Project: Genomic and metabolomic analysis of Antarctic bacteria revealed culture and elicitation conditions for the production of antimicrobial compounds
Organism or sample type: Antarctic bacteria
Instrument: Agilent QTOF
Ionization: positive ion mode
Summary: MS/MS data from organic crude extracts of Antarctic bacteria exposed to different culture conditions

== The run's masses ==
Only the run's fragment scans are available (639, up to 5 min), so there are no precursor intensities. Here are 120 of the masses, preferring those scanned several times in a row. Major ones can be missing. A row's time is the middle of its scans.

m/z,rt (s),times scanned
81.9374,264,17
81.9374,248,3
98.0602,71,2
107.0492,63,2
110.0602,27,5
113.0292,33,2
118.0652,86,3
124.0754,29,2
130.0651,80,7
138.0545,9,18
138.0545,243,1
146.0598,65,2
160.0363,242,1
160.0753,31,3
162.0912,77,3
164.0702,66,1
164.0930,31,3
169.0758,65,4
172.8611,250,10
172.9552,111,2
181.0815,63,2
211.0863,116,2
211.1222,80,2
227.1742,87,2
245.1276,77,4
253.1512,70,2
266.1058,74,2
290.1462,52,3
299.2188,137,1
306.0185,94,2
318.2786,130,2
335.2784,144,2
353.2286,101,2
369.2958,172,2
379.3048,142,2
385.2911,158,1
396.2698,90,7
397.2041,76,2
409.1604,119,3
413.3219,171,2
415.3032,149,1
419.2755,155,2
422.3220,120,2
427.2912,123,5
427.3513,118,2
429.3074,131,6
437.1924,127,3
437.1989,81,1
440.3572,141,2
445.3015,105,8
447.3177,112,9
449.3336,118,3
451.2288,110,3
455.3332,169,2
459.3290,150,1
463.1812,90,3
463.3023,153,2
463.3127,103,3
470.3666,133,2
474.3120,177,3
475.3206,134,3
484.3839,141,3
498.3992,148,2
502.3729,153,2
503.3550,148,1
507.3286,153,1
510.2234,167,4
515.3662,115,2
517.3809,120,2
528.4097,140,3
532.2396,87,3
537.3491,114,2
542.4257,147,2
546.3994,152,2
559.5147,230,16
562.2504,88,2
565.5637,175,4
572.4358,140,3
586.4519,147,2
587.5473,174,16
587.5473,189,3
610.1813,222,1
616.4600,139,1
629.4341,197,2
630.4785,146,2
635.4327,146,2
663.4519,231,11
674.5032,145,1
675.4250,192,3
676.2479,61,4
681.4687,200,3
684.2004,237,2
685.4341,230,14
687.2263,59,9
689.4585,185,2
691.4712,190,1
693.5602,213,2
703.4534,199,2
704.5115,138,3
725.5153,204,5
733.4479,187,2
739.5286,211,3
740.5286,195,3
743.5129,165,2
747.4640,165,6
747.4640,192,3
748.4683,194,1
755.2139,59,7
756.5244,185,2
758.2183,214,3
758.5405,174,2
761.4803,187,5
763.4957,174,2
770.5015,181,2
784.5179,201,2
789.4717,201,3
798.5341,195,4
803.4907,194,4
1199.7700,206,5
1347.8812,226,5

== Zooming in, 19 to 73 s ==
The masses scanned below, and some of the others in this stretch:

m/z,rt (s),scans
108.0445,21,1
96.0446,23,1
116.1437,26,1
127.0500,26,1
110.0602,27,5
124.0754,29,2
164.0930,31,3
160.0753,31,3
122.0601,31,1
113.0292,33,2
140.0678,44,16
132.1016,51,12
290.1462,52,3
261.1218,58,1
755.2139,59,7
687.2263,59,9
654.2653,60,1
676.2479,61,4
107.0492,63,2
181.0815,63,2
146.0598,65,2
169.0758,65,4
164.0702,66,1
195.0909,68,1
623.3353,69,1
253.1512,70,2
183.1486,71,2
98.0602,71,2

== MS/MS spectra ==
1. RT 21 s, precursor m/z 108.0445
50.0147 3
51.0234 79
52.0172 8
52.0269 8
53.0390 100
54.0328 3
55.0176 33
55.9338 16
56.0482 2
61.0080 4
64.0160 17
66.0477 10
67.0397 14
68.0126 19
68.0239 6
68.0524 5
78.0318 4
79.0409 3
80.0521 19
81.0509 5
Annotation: Tentative composition C6H6NO+. (p = 0.89).
Assigned peaks: 51.0234 C4H3+ loss of C2H3NO; 52.0172 C3H2N+ loss of C3H4O; 53.0390 C4H5+ loss of C2HNO; 55.0176 C3H3O+ loss of C3H3N; 68.0126 C3H2NO+ loss of C3H4

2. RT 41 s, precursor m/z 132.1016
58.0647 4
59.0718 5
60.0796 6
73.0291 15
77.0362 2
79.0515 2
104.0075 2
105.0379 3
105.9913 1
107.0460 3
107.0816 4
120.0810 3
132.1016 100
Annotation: The ion is C6H14NO2+. A better scan would help confirm this. (p = 0.98).
Ranked candidates: (2-hydroxy-3-oxopropyl)-trimethylazanium, C[N+](C)(C)CC(O)C=O as [M]+ (17%); Beta-alanine betaine, C[N+](C)(C)CCC(=O)[O-] as [M+H]+ (13%); not listed (70%)
Assigned peaks: 58.0647 C3H8N+ loss of C3H6O2; 60.0796 C3H10N+ loss of C3H4O2; 73.0291 C3H5O2+ loss of C3H9N; 132.1016 C6H14NO2+ precursor

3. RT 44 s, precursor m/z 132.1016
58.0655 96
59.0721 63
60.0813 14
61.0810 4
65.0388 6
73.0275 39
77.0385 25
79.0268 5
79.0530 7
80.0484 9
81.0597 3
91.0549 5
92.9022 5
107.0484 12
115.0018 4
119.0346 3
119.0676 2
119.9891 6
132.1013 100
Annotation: C6H14NO2+; most likely C6H13NO2 as [M+H]+. No structure assigned. (p = 0.89).
Ranked candidates for C6H13NO2 [M+H]+: Beta-alanine betaine, C[N+](C)(C)CCC(=O)[O-] (55%); not listed (45%)
Assigned peaks: 58.0655 C3H8N+ loss of C3H6O2; 60.0813 C3H10N+ loss of C3H4O2; 65.0388 C5H5+; 73.0275 C3H5O2+ loss of C3H9N; 79.0530 C6H7+ loss of 2 H2O + NH3; 80.0484 C5H6N+; 132.1013 C6H14NO2+ precursor

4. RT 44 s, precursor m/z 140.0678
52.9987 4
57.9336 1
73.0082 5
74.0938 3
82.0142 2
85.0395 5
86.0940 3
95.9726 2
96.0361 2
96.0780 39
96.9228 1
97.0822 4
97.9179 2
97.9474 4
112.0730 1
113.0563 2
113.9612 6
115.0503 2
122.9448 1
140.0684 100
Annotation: Tentative composition C5H11NNaO2+. A better scan would help confirm this. (p = 0.85).
Assigned peaks: 52.9987 CH2NaO+ loss of C4H9NO; 96.0780 C4H11NNa+ loss of CO2; 113.0563 C4H10NaO2+ loss of HCN; 140.0684 C5H11NNaO2+ precursor

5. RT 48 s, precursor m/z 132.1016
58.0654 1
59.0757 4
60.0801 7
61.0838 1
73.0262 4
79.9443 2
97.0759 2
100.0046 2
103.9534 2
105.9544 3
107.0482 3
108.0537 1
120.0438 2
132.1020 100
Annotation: The ion is C6H14NO2+. A better scan would help confirm this.

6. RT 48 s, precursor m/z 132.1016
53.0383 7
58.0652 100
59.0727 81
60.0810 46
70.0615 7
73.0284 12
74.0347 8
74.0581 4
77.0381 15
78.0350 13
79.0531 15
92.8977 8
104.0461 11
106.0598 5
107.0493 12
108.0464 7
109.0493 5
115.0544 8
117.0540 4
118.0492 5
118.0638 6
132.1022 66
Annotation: C6H14NO2+; most likely C6H13NO2 as [M+H]+. No structure assigned. (p = 0.86).
Ranked candidates for C6H13NO2 [M+H]+: Beta-alanine betaine, C[N+](C)(C)CCC(=O)[O-] (53%); not listed (47%)
Assigned peaks: 53.0383 C4H5+; 58.0652 C3H8N+ loss of C3H6O2; 60.0810 C3H10N+ loss of C3H4O2; 73.0284 C3H5O2+ loss of C3H9N; 79.0531 C6H7+ loss of 2 H2O + NH3; 132.1022 C6H14NO2+ precursor

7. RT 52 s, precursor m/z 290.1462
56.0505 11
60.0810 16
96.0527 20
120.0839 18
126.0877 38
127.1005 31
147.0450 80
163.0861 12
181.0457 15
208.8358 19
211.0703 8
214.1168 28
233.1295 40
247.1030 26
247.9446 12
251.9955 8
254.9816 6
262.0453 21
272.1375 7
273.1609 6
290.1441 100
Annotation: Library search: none. No formula scored well. Small ions: 60.0810 C3H10N+, 56.0505 C3H6N+.

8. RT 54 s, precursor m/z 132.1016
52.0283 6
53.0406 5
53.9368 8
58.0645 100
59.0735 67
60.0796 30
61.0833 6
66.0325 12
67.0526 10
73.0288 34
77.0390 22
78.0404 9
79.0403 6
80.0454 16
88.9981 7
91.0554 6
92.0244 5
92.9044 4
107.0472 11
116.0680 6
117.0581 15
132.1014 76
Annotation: C6H14NO2+; most likely C6H13NO2 as [M+H]+. No structure assigned. (p = 0.86).
Ranked candidates for C6H13NO2 [M+H]+: Beta-alanine betaine, C[N+](C)(C)CCC(=O)[O-] (53%); not listed (47%)
Assigned peaks: 58.0645 C3H8N+ loss of C3H6O2; 66.0325 C4H4N+; 67.0526 C5H7+; 73.0288 C3H5O2+ loss of C3H9N; 132.1014 C6H14NO2+ precursor

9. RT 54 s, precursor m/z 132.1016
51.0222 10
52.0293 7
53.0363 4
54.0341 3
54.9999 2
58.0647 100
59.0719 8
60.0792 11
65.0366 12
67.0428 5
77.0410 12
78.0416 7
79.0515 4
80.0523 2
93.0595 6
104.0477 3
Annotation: C6H14NO2+; most likely C6H13NO2 as [M+H]+. No structure assigned. (p = 0.71).
Ranked candidates: Alanine betaine, CC(C(=O)[O-])[N+](C)(C)C as [M+H]+ (28%); (2-methoxy-2-oxoethyl)-trimethylazanium, COC(=O)C[N+](C)(C)C as [M]+ (7%); Beta-alanine betaine, C[N+](C)(C)CCC(=O)[O-] as [M+H]+ (4%); (3-hydroxy-2-oxopropyl)-trimethylazanium, C[N+](C)(C)CC(=O)CO as [M]+ (4%); not listed (57%)
Assigned peaks: 51.0222 C4H3+; 58.0647 C3H8N+ loss of C3H6O2; 60.0792 C3H10N+ loss of C3H4O2

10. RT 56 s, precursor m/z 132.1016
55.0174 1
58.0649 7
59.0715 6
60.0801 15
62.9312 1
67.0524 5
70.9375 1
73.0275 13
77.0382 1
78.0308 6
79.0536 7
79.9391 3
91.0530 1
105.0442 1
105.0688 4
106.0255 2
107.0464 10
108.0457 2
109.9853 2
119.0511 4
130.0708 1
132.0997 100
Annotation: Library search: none. No formula scored well. Neutral losses: C3H9N to 73.0275. Small ions: 73.0275 C3H5O2+, 60.0801 C3H10N+, 58.0649 C3H8N+.

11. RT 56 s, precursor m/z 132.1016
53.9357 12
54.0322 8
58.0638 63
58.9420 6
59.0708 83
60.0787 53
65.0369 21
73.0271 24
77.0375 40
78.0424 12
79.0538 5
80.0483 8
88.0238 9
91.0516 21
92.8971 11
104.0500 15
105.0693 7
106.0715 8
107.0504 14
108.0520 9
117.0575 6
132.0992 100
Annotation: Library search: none. No formula scored well. Small ions: 73.0271 C3H5O2+, 58.0638 C3H8N+.

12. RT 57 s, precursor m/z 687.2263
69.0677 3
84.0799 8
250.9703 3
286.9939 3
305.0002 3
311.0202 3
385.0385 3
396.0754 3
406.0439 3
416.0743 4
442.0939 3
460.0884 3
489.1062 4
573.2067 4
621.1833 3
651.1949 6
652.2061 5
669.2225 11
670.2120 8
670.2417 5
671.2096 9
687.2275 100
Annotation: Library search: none. No formula scored well. Small ions: 84.0799 C5H10N+.

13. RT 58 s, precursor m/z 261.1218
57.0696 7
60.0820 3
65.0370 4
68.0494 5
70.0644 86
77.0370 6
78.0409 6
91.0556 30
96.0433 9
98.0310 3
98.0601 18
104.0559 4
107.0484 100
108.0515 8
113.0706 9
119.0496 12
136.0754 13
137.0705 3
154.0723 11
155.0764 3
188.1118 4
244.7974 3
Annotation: C14H16N2O3, [M+H]+: cyclo(tyrosyl-prolyl) or an isomer (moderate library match). O=C1C(Cc2ccc(O)cc2)N=C(O)C2CCCN12. (Organic acids and derivatives > Carboxylic acids and derivatives).
Assigned peaks: 70.0644 C4H8N+ loss of C10H9NO3; 77.0370 C6H5+ loss of C8H12N2O3; 91.0556 C7H7+ loss of C7H10N2O3; 96.0433 C5H6NO+ loss of C9H11NO2; 98.0601 C5H8NO+ loss of C9H9NO2; 107.0484 C7H7O+ loss of C7H10N2O2; 113.0706 C5H9N2O+ loss of C9H8O2; 119.0496 C8H7O+ loss of C6H10N2O2; 136.0754 C8H10NO+ loss of C6H7NO2

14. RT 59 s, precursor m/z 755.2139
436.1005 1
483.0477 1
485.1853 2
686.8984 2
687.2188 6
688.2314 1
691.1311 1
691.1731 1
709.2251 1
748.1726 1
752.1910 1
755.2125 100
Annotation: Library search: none. Tentative formulas, best first: C48H32N2NaO6+ 0.14.

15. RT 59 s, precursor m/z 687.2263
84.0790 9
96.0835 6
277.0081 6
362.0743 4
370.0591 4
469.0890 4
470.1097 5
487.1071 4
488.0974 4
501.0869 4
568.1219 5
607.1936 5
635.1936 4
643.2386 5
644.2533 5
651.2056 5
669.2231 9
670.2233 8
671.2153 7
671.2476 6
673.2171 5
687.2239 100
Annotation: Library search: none. Tentative formulas, best first: C38H36N2NaO9+ 0.18. Neutral losses: 2 H2O to 651.2056, CO2 to 643.2386. Small ions: 84.0790 C5H10N+.

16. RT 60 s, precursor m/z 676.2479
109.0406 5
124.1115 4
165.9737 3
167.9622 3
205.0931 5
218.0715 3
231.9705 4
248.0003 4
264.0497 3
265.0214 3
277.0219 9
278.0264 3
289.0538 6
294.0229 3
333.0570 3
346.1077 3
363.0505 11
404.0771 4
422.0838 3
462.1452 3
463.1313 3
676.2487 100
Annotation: Tentative composition C36H37ClF2N5O4+. (p = 0.58).
Assigned peaks: 124.1115 C8H14N+; 205.0931 C6H13N4O4+; 676.2487 C36H37ClF2N5O4+ precursor

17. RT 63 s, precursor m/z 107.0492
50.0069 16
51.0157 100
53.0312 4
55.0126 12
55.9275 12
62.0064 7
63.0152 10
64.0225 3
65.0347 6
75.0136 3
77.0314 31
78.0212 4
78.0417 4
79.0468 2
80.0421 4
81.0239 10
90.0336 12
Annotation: Tentative composition C7H7O+. Much of the strong signal is not assigned to this ion.

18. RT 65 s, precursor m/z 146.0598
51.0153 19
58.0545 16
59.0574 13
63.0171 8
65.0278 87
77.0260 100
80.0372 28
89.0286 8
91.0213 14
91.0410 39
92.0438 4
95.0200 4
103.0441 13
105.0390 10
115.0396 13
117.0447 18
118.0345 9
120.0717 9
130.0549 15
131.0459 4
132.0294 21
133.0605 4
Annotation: Tentative composition C9H8NO+. A better scan would help confirm this. Much of the strong signal is not assigned to this ion.

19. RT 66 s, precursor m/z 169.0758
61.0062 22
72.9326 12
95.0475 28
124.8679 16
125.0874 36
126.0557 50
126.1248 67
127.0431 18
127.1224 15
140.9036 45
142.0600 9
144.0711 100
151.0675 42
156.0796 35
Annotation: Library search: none. No formula scored well. Neutral losses: CO2 to 125.0874. Small ions: 126.0557 C6H8NO2+.

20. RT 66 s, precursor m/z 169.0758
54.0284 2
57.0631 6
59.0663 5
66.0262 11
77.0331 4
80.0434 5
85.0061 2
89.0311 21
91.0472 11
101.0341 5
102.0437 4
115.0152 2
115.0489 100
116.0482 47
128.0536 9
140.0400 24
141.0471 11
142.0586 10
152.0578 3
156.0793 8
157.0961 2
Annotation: The ion is C11H9N2+. A better scan would help confirm this. Much of the strong signal is not assigned to this ion.

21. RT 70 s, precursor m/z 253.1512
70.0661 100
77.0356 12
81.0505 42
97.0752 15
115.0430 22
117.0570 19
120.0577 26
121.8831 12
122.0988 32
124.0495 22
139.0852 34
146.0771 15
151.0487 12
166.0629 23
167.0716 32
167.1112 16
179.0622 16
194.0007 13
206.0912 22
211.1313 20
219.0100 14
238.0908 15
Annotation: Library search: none. No formula scored well. Small ions: 70.0661 C4H8N+.

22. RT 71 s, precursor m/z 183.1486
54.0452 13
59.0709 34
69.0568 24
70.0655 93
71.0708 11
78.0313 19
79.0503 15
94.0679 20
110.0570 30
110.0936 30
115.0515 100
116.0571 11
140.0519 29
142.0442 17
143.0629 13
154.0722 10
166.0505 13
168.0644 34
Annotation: The ion is C10H19N2O+. A better scan would help confirm this. Much of the strong signal is not assigned to this ion.

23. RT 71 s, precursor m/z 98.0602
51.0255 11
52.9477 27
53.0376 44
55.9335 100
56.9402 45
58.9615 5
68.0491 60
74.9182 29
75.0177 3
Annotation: The ion is C5H8NO+. A better scan would help confirm this. Much of the strong signal is not assigned to this ion.

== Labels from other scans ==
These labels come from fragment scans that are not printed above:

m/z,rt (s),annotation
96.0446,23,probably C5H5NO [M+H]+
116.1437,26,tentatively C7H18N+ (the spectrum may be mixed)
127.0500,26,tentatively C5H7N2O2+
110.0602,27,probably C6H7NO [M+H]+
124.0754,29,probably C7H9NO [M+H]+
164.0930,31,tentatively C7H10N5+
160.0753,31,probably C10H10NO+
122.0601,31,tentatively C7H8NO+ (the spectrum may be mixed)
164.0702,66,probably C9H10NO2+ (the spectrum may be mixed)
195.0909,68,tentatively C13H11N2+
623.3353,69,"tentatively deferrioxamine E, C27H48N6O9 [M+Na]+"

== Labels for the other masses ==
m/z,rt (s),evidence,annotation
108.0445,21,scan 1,tentatively C6H6NO+
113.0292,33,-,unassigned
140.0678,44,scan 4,tentatively C5H11NNaO2+
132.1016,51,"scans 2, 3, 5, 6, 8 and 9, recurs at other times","probably C6H13NO2 [M+H]+ (perhaps background, or a peak's tail)"
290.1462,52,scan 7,unassigned
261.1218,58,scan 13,"tentatively cyclo(tyrosyl-prolyl) or an isomer, C14H16N2O3 [M+H]+"
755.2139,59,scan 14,unassigned
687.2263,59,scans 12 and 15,unassigned
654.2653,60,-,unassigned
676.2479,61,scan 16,tentatively C36H37ClF2N5O4+
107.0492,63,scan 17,tentatively C7H7O+ (the spectrum may be mixed)
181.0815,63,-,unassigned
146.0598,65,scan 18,tentatively C9H8NO+ (the spectrum may be mixed)
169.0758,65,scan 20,probably C11H9N2+ (the spectrum may be mixed)
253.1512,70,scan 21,unassigned
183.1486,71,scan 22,probably C10H19N2O+ (the spectrum may be mixed)
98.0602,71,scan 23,probably C5H8NO+ (the spectrum may be mixed)